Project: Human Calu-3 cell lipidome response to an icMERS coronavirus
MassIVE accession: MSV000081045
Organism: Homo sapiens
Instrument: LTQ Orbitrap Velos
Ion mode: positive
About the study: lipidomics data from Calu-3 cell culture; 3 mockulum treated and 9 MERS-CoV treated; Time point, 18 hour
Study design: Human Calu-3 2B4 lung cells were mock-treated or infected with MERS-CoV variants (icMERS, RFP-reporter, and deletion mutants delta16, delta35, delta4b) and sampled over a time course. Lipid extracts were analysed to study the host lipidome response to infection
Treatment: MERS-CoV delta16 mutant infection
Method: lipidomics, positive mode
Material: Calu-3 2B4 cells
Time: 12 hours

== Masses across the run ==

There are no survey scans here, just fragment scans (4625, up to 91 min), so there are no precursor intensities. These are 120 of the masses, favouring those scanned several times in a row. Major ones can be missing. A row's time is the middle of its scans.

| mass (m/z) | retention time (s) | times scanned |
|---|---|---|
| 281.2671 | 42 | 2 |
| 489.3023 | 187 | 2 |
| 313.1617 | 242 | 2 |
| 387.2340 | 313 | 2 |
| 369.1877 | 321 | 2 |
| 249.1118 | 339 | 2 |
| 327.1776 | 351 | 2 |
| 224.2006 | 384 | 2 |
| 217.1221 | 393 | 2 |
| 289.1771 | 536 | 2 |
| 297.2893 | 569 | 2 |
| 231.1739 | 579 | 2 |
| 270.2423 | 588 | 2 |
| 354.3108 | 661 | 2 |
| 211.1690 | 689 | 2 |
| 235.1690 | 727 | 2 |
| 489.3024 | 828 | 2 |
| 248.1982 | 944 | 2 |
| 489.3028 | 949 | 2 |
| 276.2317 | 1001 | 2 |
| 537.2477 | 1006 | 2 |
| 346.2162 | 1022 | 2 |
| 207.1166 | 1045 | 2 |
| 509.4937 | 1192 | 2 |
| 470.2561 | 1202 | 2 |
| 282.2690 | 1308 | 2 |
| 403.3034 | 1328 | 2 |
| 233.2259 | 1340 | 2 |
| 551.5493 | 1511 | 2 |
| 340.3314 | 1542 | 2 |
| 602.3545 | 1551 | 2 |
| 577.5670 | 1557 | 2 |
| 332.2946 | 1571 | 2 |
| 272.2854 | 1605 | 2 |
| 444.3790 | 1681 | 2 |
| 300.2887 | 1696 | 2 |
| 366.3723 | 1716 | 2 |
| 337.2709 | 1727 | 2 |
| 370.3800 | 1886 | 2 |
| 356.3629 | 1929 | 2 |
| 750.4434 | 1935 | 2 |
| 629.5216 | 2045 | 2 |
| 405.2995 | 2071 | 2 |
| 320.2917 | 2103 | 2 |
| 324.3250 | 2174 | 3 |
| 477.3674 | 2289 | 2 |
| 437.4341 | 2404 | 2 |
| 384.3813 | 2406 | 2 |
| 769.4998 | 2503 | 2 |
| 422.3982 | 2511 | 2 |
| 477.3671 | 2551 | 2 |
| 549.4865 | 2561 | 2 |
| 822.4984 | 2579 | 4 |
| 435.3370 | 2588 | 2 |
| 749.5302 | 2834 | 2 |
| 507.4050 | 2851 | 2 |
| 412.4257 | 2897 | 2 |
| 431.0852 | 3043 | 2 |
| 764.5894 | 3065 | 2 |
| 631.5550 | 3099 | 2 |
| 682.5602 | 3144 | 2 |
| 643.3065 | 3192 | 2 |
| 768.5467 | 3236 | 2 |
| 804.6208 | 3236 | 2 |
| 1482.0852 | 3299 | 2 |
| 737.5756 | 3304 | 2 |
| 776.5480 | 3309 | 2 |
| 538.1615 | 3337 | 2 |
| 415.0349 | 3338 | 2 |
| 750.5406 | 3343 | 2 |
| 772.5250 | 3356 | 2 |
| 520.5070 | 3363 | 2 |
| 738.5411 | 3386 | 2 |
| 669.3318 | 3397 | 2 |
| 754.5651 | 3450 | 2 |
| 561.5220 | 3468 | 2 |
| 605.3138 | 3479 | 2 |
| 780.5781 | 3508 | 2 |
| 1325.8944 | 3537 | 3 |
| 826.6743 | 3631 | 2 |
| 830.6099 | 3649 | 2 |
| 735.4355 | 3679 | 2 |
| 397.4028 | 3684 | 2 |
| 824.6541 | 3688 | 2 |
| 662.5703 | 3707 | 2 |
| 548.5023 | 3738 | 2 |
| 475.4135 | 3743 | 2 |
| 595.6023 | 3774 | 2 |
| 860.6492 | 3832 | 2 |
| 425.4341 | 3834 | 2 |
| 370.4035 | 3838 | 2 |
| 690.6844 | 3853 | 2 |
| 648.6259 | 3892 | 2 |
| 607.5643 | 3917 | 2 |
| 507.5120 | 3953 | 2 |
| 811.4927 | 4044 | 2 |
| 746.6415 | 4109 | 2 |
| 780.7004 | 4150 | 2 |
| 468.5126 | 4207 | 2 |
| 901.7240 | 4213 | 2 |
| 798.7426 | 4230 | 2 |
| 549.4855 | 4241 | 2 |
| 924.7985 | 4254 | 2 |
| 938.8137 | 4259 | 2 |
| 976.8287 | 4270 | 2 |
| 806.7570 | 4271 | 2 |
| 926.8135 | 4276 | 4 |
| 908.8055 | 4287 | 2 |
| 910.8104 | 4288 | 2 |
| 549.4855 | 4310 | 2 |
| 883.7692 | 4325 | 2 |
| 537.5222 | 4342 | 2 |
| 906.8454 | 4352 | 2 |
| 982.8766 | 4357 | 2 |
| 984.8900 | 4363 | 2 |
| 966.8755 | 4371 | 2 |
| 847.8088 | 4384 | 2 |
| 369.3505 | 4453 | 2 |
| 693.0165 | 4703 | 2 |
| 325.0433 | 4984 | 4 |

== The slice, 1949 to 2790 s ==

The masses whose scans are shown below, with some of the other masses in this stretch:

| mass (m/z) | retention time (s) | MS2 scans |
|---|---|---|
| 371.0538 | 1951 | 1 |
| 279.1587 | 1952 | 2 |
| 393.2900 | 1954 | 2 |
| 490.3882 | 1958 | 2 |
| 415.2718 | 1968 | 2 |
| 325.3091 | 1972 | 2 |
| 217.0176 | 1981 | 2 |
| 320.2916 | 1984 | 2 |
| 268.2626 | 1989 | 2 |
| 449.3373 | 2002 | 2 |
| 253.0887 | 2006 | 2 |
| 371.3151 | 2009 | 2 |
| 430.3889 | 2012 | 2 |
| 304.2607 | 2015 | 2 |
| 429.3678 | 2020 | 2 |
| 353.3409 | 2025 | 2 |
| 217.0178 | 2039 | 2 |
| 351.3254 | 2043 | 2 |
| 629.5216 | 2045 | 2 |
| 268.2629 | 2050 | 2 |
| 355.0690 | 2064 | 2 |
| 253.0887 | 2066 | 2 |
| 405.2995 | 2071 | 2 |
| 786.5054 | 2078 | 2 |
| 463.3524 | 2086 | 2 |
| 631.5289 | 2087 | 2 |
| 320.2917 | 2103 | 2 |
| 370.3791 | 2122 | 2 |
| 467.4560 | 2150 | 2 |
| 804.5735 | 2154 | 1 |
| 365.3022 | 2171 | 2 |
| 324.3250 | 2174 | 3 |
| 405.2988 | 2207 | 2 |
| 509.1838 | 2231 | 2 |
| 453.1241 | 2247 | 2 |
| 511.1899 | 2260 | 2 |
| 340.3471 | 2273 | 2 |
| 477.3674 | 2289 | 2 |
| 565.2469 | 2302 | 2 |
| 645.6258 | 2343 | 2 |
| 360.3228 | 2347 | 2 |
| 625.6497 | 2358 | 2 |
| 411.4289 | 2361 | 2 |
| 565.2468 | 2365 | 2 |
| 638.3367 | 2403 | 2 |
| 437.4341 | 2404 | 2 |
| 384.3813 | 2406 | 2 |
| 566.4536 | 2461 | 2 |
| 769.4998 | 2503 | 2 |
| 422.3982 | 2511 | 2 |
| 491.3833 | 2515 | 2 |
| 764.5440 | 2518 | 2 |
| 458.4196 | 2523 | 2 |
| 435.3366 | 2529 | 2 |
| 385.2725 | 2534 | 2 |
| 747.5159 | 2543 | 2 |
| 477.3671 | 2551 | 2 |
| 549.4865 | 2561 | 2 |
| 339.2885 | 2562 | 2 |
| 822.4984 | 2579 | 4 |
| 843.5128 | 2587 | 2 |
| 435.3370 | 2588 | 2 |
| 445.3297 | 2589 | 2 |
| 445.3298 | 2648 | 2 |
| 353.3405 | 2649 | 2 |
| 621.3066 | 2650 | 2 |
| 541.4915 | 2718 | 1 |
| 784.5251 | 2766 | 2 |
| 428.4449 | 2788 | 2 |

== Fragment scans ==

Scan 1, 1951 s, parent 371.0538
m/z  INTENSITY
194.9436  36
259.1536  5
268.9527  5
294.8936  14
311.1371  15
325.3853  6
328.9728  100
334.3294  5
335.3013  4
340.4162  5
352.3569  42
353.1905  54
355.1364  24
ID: Likely metal adduct ion. A better scan would help confirm this.

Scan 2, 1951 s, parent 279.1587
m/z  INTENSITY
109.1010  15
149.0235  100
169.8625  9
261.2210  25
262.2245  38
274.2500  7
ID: Ion C16H23O4+, likely [M+H]+ of C16H22O4; structure open. Likely class: Benzene and substituted derivatives. A better scan would help confirm this.
Candidates for C16H22O4 [M+H]+, with the chance of each:
Dibutyl phthalate, CCCCOC(=O)c1ccccc1C(=O)OCCCC 27%
Diisobutyl phthalate, CC(C)COC(=O)c1ccccc1C(=O)OCC(C)C 3%
not listed 70%
Annotated peaks:
149.0235 C8H5O3+
109.1010 C8H13+

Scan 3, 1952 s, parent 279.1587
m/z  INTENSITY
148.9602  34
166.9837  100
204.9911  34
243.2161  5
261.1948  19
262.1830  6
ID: Ion formula C16H23O4+; adduct and structure open. A better scan would help confirm this. Much of the strong signal is not assigned to this ion.

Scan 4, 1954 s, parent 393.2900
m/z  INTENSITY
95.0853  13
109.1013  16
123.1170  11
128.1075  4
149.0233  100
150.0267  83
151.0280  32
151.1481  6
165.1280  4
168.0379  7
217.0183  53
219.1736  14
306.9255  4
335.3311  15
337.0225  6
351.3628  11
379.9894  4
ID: By mass alone: 151.1481 C11H19+, 123.1170 C9H15+, 109.1013 C8H13+, 95.0853 C7H11+.

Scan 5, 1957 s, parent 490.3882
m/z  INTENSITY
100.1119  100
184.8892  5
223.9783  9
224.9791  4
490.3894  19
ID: Best ion formula, uncertain: C30H52NO4+. A better scan would help confirm this.
Annotated peaks:
490.3894 C30H52NO4+ precursor
100.1119 C6H14N+

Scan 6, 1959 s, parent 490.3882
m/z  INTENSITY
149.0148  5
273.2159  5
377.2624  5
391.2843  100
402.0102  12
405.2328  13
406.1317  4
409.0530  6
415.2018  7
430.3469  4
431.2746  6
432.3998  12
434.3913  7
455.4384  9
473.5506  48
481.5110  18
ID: Best ion formula, uncertain: C30H52NO4+.

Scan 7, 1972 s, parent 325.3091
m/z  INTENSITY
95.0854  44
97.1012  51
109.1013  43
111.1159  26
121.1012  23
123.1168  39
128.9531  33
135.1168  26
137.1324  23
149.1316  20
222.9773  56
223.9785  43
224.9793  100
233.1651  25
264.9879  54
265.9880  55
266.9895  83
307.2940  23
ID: Ion C21H41O2+, likely [M+H]+ of C21H40O2; structure open.

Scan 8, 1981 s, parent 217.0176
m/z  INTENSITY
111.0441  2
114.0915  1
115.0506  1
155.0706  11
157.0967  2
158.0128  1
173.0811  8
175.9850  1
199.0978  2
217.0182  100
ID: By mass alone: 111.0441 C6H7O2+.

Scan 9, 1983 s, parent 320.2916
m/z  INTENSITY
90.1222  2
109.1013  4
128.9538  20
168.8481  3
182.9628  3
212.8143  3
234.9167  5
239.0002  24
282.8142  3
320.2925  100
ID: Best ion formula, uncertain: C19H39NNaO+. This ion alone may not settle the call.

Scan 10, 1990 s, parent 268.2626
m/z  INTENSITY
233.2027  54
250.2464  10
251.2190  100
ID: Ion formula C17H34NO+; adduct and structure open. A better scan would help confirm this. Much of the strong signal is not assigned to this ion.

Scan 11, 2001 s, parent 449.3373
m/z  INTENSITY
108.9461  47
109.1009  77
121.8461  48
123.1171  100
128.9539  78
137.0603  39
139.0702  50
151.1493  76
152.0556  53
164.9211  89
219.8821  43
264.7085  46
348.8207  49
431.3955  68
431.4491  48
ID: Best ion formula, uncertain: C26H45N2O4+. A better scan would help confirm this.

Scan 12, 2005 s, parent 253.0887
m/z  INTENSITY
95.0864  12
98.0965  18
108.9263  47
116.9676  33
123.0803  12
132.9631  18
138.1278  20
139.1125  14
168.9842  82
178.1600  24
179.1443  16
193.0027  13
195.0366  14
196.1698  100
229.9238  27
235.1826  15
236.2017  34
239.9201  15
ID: By mass alone: 139.1125 C9H15O+, 123.0803 C8H11O+.

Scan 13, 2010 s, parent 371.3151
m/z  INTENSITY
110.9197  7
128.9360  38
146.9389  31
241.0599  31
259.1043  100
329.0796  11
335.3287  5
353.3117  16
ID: Ion formula C22H43O4+; adduct and structure open. A better scan would help confirm this. Much of the strong signal is not assigned to this ion.

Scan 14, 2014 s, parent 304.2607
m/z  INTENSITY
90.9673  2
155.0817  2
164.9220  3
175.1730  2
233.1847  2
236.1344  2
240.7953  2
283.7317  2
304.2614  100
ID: Best ion formula, uncertain: C18H35NNaO+. This ion alone may not settle the call.

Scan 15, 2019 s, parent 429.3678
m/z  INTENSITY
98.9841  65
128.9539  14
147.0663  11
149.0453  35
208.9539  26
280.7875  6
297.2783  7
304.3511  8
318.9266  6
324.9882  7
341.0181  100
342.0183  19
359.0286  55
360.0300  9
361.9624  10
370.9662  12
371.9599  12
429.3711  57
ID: Likely siloxane background ion.

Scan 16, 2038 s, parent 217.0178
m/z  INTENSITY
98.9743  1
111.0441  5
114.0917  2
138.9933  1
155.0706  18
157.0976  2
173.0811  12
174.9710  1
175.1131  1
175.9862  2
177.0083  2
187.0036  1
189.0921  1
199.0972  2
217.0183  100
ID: By mass alone: 111.0441 C6H7O2+.

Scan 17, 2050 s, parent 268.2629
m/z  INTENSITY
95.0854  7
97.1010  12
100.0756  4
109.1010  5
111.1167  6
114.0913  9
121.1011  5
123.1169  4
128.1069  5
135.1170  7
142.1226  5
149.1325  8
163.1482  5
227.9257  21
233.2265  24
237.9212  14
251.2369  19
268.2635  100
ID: Likely the lipid FA 17:1 amide (C17H33NO, [M+H]+).
Annotated peaks:
268.2635 C17H34NO+ precursor
251.2369 C17H31O+ (loss of NH3)
233.2265 C17H29+ (loss of H2O + NH3)
142.1226 C8H16NO+
135.1170 C10H15+
128.1069 C7H14NO+
123.1169 C9H15+
121.1011 C9H13+
114.0913 C6H12NO+
111.1167 C8H15+
109.1010 C8H13+
100.0756 C5H10NO+
97.1010 C7H13+
95.0854 C7H11+

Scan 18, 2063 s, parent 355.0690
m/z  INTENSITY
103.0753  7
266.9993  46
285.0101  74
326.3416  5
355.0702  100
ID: Likely siloxane background ion.

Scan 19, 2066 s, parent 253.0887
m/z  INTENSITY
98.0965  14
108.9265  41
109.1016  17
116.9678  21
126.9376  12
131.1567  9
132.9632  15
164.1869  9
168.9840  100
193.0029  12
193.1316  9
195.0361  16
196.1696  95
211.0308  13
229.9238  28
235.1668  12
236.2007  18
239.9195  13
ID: By mass alone: 109.1016 C8H13+.

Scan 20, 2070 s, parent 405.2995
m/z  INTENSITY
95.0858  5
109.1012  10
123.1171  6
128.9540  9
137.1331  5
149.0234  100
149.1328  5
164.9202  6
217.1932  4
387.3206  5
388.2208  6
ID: Best ion formula, uncertain: C25H41O4+. Likely class: Benzene and substituted derivatives. A better scan would help confirm this.
Annotated peaks:
149.1328 C11H17+
149.0234 C8H5O3+
137.1331 C10H17+
123.1171 C9H15+
109.1012 C8H13+
95.0858 C7H11+

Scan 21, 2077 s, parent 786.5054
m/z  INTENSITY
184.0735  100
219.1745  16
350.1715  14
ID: Best ion formula, uncertain: C45H73NO8P+.
Annotated peaks:
219.1745 C15H23O+
184.0735 C5H15NO4P+

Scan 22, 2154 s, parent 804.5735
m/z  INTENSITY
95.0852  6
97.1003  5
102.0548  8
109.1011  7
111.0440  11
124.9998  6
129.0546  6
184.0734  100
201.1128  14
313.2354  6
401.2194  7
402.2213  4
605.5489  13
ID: Ion C43H83NO10P+, likely [M+H]+ of C43H82NO10P; structure open. Likely class: Glycerophospholipids.
Annotated peaks:
605.5489 C39H73O4+
201.1128 C10H17O4+
184.0734 C5H15NO4P+
129.0546 C6H9O3+
124.9998 C2H6O4P+
111.0440 C6H7O2+
109.1011 C8H13+
102.0548 C4H8NO2+
95.0852 C7H11+

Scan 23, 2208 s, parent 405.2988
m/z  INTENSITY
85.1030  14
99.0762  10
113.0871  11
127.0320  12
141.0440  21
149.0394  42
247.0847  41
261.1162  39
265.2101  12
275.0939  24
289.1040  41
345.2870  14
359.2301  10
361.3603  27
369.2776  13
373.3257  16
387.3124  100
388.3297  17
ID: Best ion formula, uncertain: C25H41O4+. A better scan would help confirm this. Much of the strong signal is not assigned to this ion.

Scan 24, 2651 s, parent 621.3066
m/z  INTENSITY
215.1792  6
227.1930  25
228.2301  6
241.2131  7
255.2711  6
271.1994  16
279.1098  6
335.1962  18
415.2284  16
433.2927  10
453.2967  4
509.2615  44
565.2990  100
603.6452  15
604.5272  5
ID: Ion formula C33H51O7P2+; adduct and structure open. A better scan would help confirm this.

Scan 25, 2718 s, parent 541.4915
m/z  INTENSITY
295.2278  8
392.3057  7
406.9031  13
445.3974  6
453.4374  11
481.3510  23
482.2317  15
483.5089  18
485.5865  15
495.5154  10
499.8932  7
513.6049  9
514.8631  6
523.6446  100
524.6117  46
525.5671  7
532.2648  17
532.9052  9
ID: Best ion formula, uncertain: C32H65N2O4+. A better scan would help confirm this. Much of the strong signal is not assigned to this ion.

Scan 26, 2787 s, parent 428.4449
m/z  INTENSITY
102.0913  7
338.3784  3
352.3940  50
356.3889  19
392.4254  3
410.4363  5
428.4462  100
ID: Ion formula C27H58NO2+; adduct and structure open.
Annotated peaks:
428.4462 C27H58NO2+ precursor
410.4363 C27H56NO+ (loss of H2O)
392.4254 C27H54N+ (loss of 2 H2O)
356.3889 C23H50NO+ (loss of C4H8O)
352.3940 C24H50N+ (loss of C3H8O2)
338.3784 C23H48N+ (loss of C4H10O2)
102.0913 C5H12NO+

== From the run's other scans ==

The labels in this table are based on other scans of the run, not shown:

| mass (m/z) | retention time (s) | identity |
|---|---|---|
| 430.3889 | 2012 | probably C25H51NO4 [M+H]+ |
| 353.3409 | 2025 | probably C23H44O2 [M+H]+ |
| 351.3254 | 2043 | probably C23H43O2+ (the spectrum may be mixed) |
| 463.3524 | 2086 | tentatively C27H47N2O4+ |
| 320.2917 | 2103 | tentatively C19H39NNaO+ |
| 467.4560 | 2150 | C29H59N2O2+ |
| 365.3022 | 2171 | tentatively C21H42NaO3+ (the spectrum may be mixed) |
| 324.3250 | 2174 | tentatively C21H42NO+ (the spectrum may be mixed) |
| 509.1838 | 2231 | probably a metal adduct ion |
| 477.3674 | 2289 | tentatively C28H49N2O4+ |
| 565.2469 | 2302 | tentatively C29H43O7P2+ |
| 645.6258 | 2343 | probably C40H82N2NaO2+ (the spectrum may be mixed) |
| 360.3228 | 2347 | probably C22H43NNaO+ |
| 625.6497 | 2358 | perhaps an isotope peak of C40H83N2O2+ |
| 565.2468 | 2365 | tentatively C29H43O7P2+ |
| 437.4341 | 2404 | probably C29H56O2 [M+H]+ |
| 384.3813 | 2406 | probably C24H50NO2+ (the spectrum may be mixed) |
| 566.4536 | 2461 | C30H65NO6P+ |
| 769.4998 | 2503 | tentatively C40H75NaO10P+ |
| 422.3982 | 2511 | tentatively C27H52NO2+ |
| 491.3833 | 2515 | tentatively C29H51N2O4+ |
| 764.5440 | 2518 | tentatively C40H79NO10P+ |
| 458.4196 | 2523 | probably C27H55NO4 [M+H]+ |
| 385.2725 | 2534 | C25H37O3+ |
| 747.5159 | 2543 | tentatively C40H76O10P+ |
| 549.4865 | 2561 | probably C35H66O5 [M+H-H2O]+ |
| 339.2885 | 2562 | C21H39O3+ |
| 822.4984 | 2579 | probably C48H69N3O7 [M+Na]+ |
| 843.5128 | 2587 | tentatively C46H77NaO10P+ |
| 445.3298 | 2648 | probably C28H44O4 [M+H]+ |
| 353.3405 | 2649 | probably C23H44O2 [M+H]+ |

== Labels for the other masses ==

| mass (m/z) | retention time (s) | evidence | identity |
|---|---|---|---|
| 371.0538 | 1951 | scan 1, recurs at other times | probably a metal adduct ion (perhaps background, or a peak's tail) |
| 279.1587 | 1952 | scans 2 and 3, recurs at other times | probably C16H22O4 [M+H]+ (perhaps background, or a peak's tail) |
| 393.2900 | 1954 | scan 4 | unlabelled |
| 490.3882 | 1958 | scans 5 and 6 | tentatively C30H52NO4+ |
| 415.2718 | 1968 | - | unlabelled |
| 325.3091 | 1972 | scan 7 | probably C21H40O2 [M+H]+ |
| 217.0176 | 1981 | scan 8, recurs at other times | unlabelled (perhaps background, or a peak's tail) |
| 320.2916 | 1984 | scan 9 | tentatively C19H39NNaO+ |
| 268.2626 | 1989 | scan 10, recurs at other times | probably C17H34NO+ (the spectrum may be mixed) (perhaps background, or a peak's tail) |
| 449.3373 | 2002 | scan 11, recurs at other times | tentatively C26H45N2O4+ (perhaps background, or a peak's tail) |
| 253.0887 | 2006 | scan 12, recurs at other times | unlabelled (perhaps background, or a peak's tail) |
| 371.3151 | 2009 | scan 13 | probably C22H43O4+ (the spectrum may be mixed) |
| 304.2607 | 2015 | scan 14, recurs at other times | tentatively C18H35NNaO+ (perhaps background, or a peak's tail) |
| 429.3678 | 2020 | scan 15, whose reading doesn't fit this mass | unlabelled |
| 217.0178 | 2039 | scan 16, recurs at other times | unlabelled (perhaps background, or a peak's tail) |
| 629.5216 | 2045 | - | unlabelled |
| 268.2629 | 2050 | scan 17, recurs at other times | likely FA 17:1 amide, C17H33NO [M+H]+, usually a lab contaminant (perhaps background, or a peak's tail) |
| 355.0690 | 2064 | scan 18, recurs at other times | probably a siloxane background ion (perhaps background, or a peak's tail) |
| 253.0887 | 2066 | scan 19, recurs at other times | unlabelled (perhaps background, or a peak's tail) |
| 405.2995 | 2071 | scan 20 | tentatively C25H41O4+ |
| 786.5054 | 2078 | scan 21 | tentatively C45H73NO8P+ |
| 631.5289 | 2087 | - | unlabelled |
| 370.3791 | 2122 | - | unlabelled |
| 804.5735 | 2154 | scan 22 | probably C43H82NO10P [M+H]+ |
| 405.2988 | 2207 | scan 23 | tentatively C25H41O4+ (the spectrum may be mixed) |
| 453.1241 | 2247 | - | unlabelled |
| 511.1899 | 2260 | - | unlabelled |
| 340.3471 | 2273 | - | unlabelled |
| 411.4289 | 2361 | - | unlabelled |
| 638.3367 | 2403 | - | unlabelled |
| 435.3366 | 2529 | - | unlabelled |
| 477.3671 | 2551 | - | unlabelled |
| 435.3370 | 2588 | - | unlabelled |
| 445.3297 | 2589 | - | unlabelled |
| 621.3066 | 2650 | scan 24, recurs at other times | probably C33H51O7P2+ (perhaps background, or a peak's tail) |
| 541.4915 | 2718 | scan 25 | tentatively C32H65N2O4+ (the spectrum may be mixed) |
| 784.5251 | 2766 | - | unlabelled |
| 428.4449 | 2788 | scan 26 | C27H58NO2+ |